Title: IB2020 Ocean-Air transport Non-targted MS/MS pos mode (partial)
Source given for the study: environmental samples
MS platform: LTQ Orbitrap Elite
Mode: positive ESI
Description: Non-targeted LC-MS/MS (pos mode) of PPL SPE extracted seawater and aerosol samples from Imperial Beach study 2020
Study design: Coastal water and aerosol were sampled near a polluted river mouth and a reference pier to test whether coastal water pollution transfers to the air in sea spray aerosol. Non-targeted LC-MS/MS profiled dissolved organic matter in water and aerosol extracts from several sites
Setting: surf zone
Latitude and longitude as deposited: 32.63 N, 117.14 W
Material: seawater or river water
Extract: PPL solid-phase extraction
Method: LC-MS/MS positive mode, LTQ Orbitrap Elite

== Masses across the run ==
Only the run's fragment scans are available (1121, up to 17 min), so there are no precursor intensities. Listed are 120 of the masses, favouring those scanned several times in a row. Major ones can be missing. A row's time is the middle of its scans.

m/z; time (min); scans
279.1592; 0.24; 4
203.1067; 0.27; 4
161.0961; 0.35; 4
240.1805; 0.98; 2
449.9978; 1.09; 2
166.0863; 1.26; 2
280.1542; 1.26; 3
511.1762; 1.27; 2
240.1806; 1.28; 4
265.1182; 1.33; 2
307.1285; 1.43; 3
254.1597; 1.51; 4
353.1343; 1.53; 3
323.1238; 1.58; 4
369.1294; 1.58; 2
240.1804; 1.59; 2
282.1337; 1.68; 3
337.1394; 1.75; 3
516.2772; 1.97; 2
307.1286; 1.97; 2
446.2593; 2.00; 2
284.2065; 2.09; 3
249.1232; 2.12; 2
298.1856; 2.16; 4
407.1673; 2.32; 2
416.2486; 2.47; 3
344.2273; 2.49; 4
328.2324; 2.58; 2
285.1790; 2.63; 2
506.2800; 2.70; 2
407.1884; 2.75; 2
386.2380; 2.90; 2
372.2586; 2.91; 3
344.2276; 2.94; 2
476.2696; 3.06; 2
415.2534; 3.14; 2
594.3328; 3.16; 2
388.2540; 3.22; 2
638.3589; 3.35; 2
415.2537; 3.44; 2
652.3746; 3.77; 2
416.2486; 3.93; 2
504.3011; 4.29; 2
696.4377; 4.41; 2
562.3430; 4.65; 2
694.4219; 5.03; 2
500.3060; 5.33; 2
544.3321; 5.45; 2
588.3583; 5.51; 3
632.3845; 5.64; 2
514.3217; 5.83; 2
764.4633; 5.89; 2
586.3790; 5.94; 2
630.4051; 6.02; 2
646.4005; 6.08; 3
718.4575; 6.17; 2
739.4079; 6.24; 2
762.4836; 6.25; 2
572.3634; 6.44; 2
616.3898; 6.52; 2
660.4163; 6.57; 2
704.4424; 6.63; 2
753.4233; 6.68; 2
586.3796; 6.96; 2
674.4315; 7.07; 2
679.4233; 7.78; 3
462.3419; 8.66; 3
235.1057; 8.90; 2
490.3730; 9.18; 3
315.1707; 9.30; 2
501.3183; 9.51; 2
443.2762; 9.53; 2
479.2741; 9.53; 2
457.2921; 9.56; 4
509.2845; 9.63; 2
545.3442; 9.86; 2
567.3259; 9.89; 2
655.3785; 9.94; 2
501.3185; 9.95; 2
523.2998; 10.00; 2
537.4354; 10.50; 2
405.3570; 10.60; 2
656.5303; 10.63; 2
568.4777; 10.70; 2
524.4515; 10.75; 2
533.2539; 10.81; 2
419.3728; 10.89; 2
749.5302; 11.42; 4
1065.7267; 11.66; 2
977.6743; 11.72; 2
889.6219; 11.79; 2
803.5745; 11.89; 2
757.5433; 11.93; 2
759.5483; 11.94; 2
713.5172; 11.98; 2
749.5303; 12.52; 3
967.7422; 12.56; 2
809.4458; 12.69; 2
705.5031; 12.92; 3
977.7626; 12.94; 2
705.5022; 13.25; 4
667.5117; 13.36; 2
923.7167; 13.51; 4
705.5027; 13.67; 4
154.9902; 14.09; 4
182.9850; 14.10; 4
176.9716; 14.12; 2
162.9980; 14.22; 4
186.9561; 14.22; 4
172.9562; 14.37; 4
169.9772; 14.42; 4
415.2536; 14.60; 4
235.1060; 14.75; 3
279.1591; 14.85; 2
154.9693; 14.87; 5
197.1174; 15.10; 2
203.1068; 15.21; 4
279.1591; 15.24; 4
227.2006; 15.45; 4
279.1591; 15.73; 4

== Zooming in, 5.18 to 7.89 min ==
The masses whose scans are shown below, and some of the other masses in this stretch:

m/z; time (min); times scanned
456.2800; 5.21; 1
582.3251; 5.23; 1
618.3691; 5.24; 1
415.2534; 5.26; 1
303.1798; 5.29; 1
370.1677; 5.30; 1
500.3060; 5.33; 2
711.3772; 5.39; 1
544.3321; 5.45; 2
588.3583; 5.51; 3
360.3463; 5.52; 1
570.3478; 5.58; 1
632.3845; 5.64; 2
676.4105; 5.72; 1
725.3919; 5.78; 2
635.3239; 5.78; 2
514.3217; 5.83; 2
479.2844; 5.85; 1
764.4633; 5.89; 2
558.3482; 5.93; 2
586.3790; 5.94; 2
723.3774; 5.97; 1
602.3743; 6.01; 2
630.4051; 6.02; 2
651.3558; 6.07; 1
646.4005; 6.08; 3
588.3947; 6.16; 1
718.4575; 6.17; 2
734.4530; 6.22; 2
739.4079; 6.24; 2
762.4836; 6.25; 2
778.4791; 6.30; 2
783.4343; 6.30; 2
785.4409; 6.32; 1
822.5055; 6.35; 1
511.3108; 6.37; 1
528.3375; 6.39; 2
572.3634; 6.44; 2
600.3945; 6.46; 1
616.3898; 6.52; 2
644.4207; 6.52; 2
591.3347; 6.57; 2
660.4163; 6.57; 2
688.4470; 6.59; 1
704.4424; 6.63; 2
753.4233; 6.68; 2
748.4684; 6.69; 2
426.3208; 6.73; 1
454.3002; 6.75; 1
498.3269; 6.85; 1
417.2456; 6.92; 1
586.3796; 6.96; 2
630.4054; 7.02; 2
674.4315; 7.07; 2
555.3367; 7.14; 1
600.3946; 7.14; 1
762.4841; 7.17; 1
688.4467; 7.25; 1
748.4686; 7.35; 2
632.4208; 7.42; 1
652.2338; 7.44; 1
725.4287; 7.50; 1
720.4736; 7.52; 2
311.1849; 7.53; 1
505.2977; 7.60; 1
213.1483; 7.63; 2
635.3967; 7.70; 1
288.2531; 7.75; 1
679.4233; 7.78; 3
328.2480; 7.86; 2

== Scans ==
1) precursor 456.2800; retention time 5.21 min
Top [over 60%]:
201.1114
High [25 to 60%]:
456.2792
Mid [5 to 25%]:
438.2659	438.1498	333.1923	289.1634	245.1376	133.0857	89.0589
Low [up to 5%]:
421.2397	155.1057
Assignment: Ion C20H42NO10+, likely [M+NH4]+ of C20H38O10; structure open. (p = 0.95).
Annotated peaks:
- 89.0589 = C4H9O2+
- 155.1057 = C9H15O2+
- 201.1114 = C10H17O4+
- 245.1376 = C12H21O5+
- 456.2792 = C20H42NO10+ (precursor)
Structure candidates for C20H38O10 [M+NH4]+, most likely first:
- 18% O=C(O)CCCCCCC(=O)OCCOCCOCCOCCOCCOCCO (in silico)
- 82% something else

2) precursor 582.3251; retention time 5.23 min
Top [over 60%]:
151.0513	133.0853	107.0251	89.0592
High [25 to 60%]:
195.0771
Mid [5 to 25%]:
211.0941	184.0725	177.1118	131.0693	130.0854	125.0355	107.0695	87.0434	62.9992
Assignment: Ion C24H53ClNO12+, likely [M+NH4]+ of C24H49ClO12; structure open. (p = 0.94). Likely class: Organooxygen compounds.
Annotated peaks:
- 62.9992 = C2H4Cl+
- 87.0434 = C4H7O2+
- 89.0592 = C4H9O2+
- 107.0251 = C4H8ClO+
- 107.0695 = C4H11O3+
- 125.0355 = C4H10ClO2+
- 131.0693 = C6H11O3+
- 151.0513 = C6H12ClO2+
- 177.1118 = C8H17O4+
- 195.0771 = C8H16ClO3+
Structure candidates for C24H49ClO12 [M+NH4]+, most likely first:
- 47% OCCOCCOCCOCCOCCOCCOCCOCCOCCOCCOCCOCCCl
- 53% something else

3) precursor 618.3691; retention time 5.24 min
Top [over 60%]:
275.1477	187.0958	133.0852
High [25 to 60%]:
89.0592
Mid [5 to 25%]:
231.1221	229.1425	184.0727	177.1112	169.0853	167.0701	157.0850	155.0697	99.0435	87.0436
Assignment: Ion formula probably C27H56NO14+. (p = 0.59).
Annotated peaks:
- 87.0436 = C4H7O2+
- 89.0592 = C4H9O2+
- 99.0435 = C5H7O2+
- 155.0697 = C8H11O3+
- 157.0850 = C8H13O3+
- 167.0701 = C9H11O3+
- 169.0853 = C9H13O3+
- 177.1112 = C8H17O4+
- 187.0958 = C9H15O4+
- 229.1425 = C12H21O4+
- 231.1221 = C11H19O5+
- 275.1477 = C13H23O6+

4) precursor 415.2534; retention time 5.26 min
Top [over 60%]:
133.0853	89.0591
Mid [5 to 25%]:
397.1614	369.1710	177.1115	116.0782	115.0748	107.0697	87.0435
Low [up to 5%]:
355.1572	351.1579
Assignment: [M+H]+ of C18H38O10; probably Nonaethylene glycol, OCCOCCOCCOCCOCCOCCOCCOCCOCCO or a near isomer. (p = 0.89).
Annotated peaks:
- 87.0435 = C4H7O2+
- 89.0591 = C4H9O2+
- 107.0697 = C4H11O3+
- 115.0748 = C6H11O2+
- 177.1115 = C8H17O4+
Structure candidates for C18H38O10 [M+H]+, most likely first:
- 44% Nonaethylene glycol, OCCOCCOCCOCCOCCOCCOCCOCCOCCO
- 56% something else

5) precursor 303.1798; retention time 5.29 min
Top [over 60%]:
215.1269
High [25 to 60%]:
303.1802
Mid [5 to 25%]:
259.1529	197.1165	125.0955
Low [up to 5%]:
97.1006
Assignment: Ion C15H27O6+, likely [M+H]+ of C15H26O6; structure open. (p = 0.90).
Annotated peaks:
- 97.1006 = C7H13+
- 125.0955 = C8H13O+
- 197.1165 = C11H17O3+
- 215.1269 = C11H19O4+
- 259.1529 = C13H23O5+
- 303.1802 = C15H27O6+ (precursor)
Structure candidates for C15H26O6 [M+H]+, most likely first:
- 17% O=C1CCCCCCCC(=O)OCCOCCOCCO1 (in silico)
- 83% something else

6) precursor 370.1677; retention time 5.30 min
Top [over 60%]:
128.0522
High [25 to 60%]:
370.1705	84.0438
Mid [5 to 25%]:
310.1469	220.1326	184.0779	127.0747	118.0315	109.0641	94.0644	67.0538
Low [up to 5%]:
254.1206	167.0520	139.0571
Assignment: Ion C18H28NO5S+, likely [M+H]+ of C18H27NO5S; structure open. (p = 0.84).
Annotated peaks:
- 67.0538 = C5H7+
- 84.0438 = C4H6NO+
- 94.0644 = C6H8N+
- 109.0641 = C7H9O+
- 118.0315 = C4H8NOS+
- 127.0747 = C7H11O2+
- 128.0522 = C6H10NS+
- 139.0571 = C8H11S+
- 167.0520 = C9H11OS+
- 184.0779 = C9H14NOS+
- 220.1326 = C13H18NO2+
- 254.1206 = C13H20NO2S+
- 370.1705 = C18H28NO5S+ (precursor)

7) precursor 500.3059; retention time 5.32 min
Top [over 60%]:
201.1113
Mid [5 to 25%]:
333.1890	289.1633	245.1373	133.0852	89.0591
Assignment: Ion C22H46NO11+, likely [M+NH4]+ of C22H42O11; structure open. (p = 0.88).
Annotated peaks:
- 89.0591 = C4H9O2+
- 201.1113 = C10H17O4+
- 245.1373 = C12H21O5+

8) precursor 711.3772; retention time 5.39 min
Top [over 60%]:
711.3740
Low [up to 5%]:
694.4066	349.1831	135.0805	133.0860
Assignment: Ion C31H60NaO16+, likely [M+Na]+ of C31H60O16; structure open. Another ion of the same compound would help confirm this. (p = 0.75).
Annotated peaks:
- 135.0805 = C9H11O+
- 349.1831 = C16H29O8+
- 711.3740 = C31H60NaO16+ (precursor)

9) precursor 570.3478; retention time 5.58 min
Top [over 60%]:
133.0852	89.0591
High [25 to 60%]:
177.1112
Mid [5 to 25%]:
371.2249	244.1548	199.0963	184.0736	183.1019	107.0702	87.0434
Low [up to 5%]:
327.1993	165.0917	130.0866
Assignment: Ion formula probably C26H52NO12+. (p = 0.58).
Annotated peaks:
- 87.0434 = C4H7O2+
- 89.0591 = C4H9O2+
- 107.0702 = C4H11O3+
- 177.1112 = C8H17O4+
- 199.0963 = C10H15O4+
- 327.1993 = C14H31O8+
- 371.2249 = C16H35O9+

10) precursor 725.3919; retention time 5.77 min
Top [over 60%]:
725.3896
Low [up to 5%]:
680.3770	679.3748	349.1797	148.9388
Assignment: The ion is C32H62NaO16+. Another ion of the same compound would help confirm this.

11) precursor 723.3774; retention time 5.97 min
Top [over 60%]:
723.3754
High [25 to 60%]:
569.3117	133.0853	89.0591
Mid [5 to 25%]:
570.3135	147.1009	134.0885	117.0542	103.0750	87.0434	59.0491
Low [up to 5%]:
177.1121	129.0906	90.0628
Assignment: Small ions: 147.1009 C7H15O3+, 129.0906 C7H13O2+, 117.0542 C5H9O3+, 103.0750 C5H11O2+, 89.0591 C4H9O2+, 87.0434 C4H7O2+, 59.0491 C3H7O+.

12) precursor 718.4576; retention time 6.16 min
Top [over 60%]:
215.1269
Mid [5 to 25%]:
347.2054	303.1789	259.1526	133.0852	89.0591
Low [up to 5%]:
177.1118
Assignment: Ion C33H68NO15+, likely [M+NH4]+ of C33H64O15; structure open. (p = 0.93).
Annotated peaks:
- 89.0591 = C4H9O2+
- 177.1118 = C8H17O4+
- 215.1269 = C11H19O4+
- 259.1526 = C13H23O5+
- 303.1789 = C15H27O6+
- 347.2054 = C17H31O7+

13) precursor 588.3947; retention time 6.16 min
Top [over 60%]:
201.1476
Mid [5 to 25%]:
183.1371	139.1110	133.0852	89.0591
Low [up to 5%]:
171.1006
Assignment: Ion C27H58NO12+, likely [M+NH4]+ of C27H54O12; structure open. (p = 0.99). Likely class: Fatty Acyls.
Annotated peaks:
- 89.0591 = C4H9O2+
- 139.1110 = C9H15O+
- 171.1006 = C9H15O3+
- 183.1371 = C11H19O2+
- 201.1476 = C11H21O3+
Structure candidates for C27H54O12 [M+NH4]+, most likely first:
- 18% O=C(CCCCCCCCO)OCCOCCOCCOCCOCCOCCOCCOCCOCCO (in silico)
- 82% something else

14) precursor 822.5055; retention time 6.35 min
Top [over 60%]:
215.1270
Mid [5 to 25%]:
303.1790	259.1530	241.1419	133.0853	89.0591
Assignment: Ion C37H76NO18+, likely [M+NH4]+ of C37H72O18; structure open. (p = 0.95).
Annotated peaks:
- 89.0591 = C4H9O2+
- 215.1270 = C11H19O4+
- 241.1419 = C13H21O4+
- 259.1530 = C13H23O5+
- 303.1790 = C15H27O6+
Structure candidates for C37H72O18 [M+NH4]+, most likely first:
- 17% O=C(O)CCCCCCCC(=O)OCCOCCOCCOCCOCCOCCOCCOCCOCCOCCOCCOCCOCCOCCO (in silico)
- 83% something else

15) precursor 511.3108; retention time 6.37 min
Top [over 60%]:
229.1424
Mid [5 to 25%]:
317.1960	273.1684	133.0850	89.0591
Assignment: Ion C24H47O11+, likely [M+H]+ of C24H46O11; structure open. (p = 0.94).
Annotated peaks:
- 89.0591 = C4H9O2+
- 229.1424 = C12H21O4+
- 273.1684 = C14H25O5+

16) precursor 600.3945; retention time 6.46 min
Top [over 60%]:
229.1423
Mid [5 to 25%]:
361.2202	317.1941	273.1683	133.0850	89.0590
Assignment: Ion C28H58NO12+, likely [M+NH4]+ of C28H54O12; structure open. (p = 0.98). Likely class: Fatty Acyls.
Annotated peaks:
- 89.0590 = C4H9O2+
- 229.1423 = C12H21O4+
- 273.1683 = C14H25O5+
- 317.1941 = C16H29O6+

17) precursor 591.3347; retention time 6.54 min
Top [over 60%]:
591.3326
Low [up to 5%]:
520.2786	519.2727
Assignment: The ion is C27H52NaO12+. Another ion of the same compound would help confirm this.

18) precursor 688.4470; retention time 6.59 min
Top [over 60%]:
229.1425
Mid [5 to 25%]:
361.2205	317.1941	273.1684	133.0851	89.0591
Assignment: Ion C32H66NO14+, likely [M+NH4]+ of C32H62O14; structure open. (p = 0.98). Likely class: Fatty Acyls.
Annotated peaks:
- 89.0591 = C4H9O2+
- 229.1425 = C12H21O4+
- 273.1684 = C14H25O5+
- 317.1941 = C16H29O6+
- 361.2205 = C18H33O7+

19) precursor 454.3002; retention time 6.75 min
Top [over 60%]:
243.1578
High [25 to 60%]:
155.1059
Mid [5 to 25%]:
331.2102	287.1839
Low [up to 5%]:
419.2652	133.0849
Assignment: Ranked ion formulas (unconfirmed): C21H44NO9+, score 0.65. The first would be C21H40O9 as [M+NH4]+. Assuming C21H44NO9+: fragments: 243.1578 C13H23O4+, 155.1059 C9H15O2+.

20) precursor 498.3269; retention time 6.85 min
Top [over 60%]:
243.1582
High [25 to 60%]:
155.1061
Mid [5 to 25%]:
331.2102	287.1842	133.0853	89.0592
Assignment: Ion C23H48NO10+, likely [M+NH4]+ of C23H44O10; structure open. (p = 0.84).
Annotated peaks:
- 89.0592 = C4H9O2+
- 155.1061 = C9H15O2+
- 243.1582 = C13H23O4+
Structure candidates for C23H44O10 [M+NH4]+, most likely first:
- 16% O=C(O)CCCCCCCCCC(=O)OCCOCCOCCOCCOCCOCCO (in silico)
- 84% something else

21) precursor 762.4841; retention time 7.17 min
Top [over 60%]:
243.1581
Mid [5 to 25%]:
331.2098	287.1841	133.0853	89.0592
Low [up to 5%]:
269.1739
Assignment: Ion C35H72NO16+, likely [M+NH4]+ of C35H68O16; structure open. (p = 0.94).
Annotated peaks:
- 89.0592 = C4H9O2+
- 243.1581 = C13H23O4+
- 269.1739 = C15H25O4+
- 287.1841 = C15H27O5+
- 331.2098 = C17H31O6+
Structure candidates for C35H68O16 [M+NH4]+, most likely first:
- 19% O=C(O)CCCCCCCCCC(=O)OCCOCCOCCOCCOCCOCCOCCOCCOCCOCCOCCOCCO (in silico)
- 81% something else

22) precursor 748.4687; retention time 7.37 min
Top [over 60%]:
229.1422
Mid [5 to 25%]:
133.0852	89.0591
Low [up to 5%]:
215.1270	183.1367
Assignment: Ion C34H70NO16+, likely [M+NH4]+ of C34H66O16; structure open. (p = 0.96).
Annotated peaks:
- 89.0591 = C4H9O2+
- 183.1367 = C11H19O2+
- 215.1270 = C11H19O4+
- 229.1422 = C12H21O4+
Structure candidates for C34H66O16 [M+NH4]+, most likely first:
- 9% COC(=O)CCCCCCCC(=O)OCCOCCOCCOCCOCCOCCOCCOCCOCCOCCOCCOCCO (in silico)
- 3% O=C(O)CCCCCCCCC(=O)OCCOCCOCCOCCOCCOCCOCCOCCOCCOCCOCCOCCO (in silico)
- 88% something else

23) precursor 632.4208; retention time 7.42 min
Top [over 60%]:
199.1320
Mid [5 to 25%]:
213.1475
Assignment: Ion C29H62NO13+, likely [M+NH4]+ of C29H58O13; structure open. (p = 0.92).
Annotated peaks:
- 199.1320 = C11H19O3+
- 213.1475 = C12H21O3+

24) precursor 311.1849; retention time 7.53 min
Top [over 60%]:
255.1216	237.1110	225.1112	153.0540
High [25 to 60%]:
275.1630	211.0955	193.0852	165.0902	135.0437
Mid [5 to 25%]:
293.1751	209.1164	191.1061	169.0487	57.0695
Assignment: The ion is C17H27O5+. (p = 0.99).
Annotated peaks:
- 57.0695 = C4H9+
- 135.0437 = C8H7O2+
- 153.0540 = C8H9O3+
- 165.0902 = C10H13O2+
- 169.0487 = C8H9O4+
- 191.1061 = C12H15O2+
- 193.0852 = C11H13O3+
- 209.1164 = C12H17O3+
- 211.0955 = C11H15O4+
- 225.1112 = C12H17O4+
- 237.1110 = C13H17O4+
- 255.1216 = C13H19O5+
- 275.1630 = C17H23O3+

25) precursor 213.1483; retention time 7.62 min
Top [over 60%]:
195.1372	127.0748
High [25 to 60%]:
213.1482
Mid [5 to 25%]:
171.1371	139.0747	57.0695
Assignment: The ion is C12H21O3+. (p = 1.00).
Annotated peaks:
- 57.0695 = C4H9+
- 127.0748 = C7H11O2+
- 139.0747 = C8H11O2+
- 171.1371 = C10H19O2+
- 195.1372 = C12H19O2+
- 213.1482 = C12H21O3+ (precursor)

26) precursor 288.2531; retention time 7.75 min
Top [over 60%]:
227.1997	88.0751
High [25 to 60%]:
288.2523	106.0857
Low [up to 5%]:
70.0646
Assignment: [M+H]+ of C16H33NO3: Lauryl diethanolamide, CCCCCCCCCCCC(=O)N(CCO)CCO, or an isomer much like it. (p = 0.96). Likely class: Fatty Acyls.
Annotated peaks:
- 70.0646 = C4H8N+
- 88.0751 = C4H10NO+
- 106.0857 = C4H12NO2+
- 227.1997 = C14H27O2+
- 288.2523 = C16H34NO3+ (precursor)
Structure candidates for C16H33NO3 [M+H]+, most likely first:
- 15% Lauryl diethanolamide, CCCCCCCCCCCC(=O)N(CCO)CCO
- 85% something else

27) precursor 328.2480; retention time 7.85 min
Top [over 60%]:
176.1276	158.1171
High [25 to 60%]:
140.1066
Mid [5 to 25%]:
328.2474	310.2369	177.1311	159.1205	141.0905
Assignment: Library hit: CC(C)CC1NC(=O)CCCCCCCC(C)OC(=O)CC1O; C18H33NO4; [M+H]+.
Annotated peaks:
- 140.1066 = C8H14NO+
- 158.1171 = C8H16NO2+
- 176.1276 = C8H18NO3+
- 310.2369 = C18H32NO3+
- 328.2474 = C18H34NO4+ (precursor)

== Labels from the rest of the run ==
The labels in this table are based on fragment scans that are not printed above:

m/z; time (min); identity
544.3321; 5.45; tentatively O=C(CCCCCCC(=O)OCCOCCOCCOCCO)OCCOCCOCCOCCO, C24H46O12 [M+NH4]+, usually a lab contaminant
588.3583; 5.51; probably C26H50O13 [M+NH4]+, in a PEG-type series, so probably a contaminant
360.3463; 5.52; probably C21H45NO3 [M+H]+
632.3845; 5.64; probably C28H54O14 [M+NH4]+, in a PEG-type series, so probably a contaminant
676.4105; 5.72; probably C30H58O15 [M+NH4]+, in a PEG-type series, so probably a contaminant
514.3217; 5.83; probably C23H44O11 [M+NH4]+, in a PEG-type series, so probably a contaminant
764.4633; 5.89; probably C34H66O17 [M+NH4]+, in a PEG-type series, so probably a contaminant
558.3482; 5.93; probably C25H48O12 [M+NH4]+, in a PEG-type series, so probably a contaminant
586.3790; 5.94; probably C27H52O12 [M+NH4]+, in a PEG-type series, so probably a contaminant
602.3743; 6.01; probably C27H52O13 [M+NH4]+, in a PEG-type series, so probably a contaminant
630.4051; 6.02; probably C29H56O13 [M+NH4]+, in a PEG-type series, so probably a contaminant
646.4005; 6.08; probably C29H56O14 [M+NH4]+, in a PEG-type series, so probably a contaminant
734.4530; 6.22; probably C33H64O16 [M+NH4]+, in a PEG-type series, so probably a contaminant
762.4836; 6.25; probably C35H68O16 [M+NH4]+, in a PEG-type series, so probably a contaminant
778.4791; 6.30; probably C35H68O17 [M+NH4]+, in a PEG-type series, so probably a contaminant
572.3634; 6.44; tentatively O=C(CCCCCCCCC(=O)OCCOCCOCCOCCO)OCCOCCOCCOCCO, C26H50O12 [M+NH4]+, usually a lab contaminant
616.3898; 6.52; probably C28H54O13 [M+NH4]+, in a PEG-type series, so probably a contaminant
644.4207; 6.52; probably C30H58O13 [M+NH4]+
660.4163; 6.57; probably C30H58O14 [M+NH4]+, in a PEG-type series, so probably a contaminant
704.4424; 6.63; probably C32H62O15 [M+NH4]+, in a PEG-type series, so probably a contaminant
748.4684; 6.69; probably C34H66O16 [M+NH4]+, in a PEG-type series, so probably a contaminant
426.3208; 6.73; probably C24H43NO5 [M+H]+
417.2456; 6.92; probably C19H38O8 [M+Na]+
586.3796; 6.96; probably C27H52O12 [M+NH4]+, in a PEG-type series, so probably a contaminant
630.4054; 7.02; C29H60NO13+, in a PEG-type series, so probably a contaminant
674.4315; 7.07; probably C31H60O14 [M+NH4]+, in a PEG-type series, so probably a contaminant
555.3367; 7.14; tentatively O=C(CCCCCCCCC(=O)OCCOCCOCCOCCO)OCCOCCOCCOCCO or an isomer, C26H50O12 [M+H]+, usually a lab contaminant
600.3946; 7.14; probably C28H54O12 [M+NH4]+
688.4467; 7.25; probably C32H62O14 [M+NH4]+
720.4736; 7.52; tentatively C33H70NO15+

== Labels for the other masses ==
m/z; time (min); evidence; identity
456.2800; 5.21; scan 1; probably C20H38O10 [M+NH4]+, in a PEG-type series, so probably a contaminant
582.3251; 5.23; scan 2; probably C24H49ClO12 [M+NH4]+
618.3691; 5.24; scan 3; tentatively C27H56NO14+
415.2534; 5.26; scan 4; likely Nonaethylene glycol or an isomer, C18H38O10 [M+H]+, usually a lab contaminant
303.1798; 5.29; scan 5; probably C15H26O6 [M+H]+
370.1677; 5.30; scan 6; probably C18H27NO5S [M+H]+
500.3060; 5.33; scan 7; probably C22H42O11 [M+NH4]+, in a PEG-type series, so probably a contaminant
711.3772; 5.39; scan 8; probably C31H60O16 [M+Na]+
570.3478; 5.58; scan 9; tentatively C26H52NO12+
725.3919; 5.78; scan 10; probably C32H62NaO16+
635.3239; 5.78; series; likely an ethoxylated polymer, in a series with steps of C2H4O
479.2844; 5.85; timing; probably [M+H-H2O]+ of the molecule that gives 514.3217 (C23H44O11), in a PEG-type series, so probably a contaminant
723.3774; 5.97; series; likely an ethoxylated polymer, in a series with steps of C2H4O
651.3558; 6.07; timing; probably [M+Na]+ of the molecule that gives 646.4005 (C29H56O14), in a PEG-type series, so probably a contaminant
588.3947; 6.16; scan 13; probably C27H54O12 [M+NH4]+
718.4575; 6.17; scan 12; probably C33H64O15 [M+NH4]+, in a PEG-type series, so probably a contaminant
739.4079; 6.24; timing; probably [M+Na]+ of the molecule that gives 734.4530 (C33H64O16), in a PEG-type series, so probably a contaminant
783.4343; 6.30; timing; probably [M+Na]+ of the molecule that gives 778.4791 (C35H68O17), in a PEG-type series, so probably a contaminant
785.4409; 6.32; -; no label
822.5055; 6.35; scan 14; probably C37H72O18 [M+NH4]+, in a PEG-type series, so probably a contaminant
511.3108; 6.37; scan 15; probably C24H46O11 [M+H]+
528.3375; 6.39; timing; probably [M+NH4]+ of the molecule that gives 511.3108 (C24H46O11)
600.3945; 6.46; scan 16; probably C28H54O12 [M+NH4]+
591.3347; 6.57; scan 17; probably C27H52NaO12+
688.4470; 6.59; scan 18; probably C32H62O14 [M+NH4]+
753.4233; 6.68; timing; probably [M+Na]+ of the molecule that gives 748.4684 (C34H66O16), in a PEG-type series, so probably a contaminant
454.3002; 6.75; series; likely an ethoxylated polymer, in a series with steps of C2H4O
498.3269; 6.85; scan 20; probably C23H44O10 [M+NH4]+, in a PEG-type series, so probably a contaminant
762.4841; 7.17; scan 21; probably C35H68O16 [M+NH4]+, in a PEG-type series, so probably a contaminant
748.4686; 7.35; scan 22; probably C34H66O16 [M+NH4]+
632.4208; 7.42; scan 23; probably C29H58O13 [M+NH4]+
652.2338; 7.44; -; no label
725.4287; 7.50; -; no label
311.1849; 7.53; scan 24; C17H27O5+
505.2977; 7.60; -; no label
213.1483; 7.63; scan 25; C12H21O3+
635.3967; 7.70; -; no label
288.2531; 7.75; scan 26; Lauryl diethanolamide or an isomer, C16H33NO3 [M+H]+, usually a lab contaminant
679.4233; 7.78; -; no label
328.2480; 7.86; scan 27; putatively CC(C)CC1NC(=O)CCCCCCCC(C)OC(=O)CC1O, C18H33NO4 [M+H]+

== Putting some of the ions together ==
- At 5.83 min, 2 masses probably come from one molecule, C23H44O11, in a PEG-type series, so probably a contaminant: 514.3217 [M+NH4]+ and 479.2844 [M+H-H2O]+.
- At 6.08 min, 2 masses probably come from one molecule, C29H56O14, in a PEG-type series, so probably a contaminant: 646.4005 [M+NH4]+ and 651.3558 [M+Na]+.
- At 6.22 min, 2 masses probably come from one molecule, C33H64O16, in a PEG-type series, so probably a contaminant: 734.4530 [M+NH4]+ and 739.4079 [M+Na]+.
- At 6.30 min, 2 masses probably come from one molecule, C35H68O17, in a PEG-type series, so probably a contaminant: 778.4791 [M+NH4]+ and 783.4343 [M+Na]+.
- At 6.37 min, 2 masses probably come from one molecule, C24H46O11: 511.3108 [M+H]+ and 528.3375 [M+NH4]+.
- At 6.69 min, 2 masses probably come from one molecule, C34H66O16, in a PEG-type series, so probably a contaminant: 748.4684 [M+NH4]+ and 753.4233 [M+Na]+.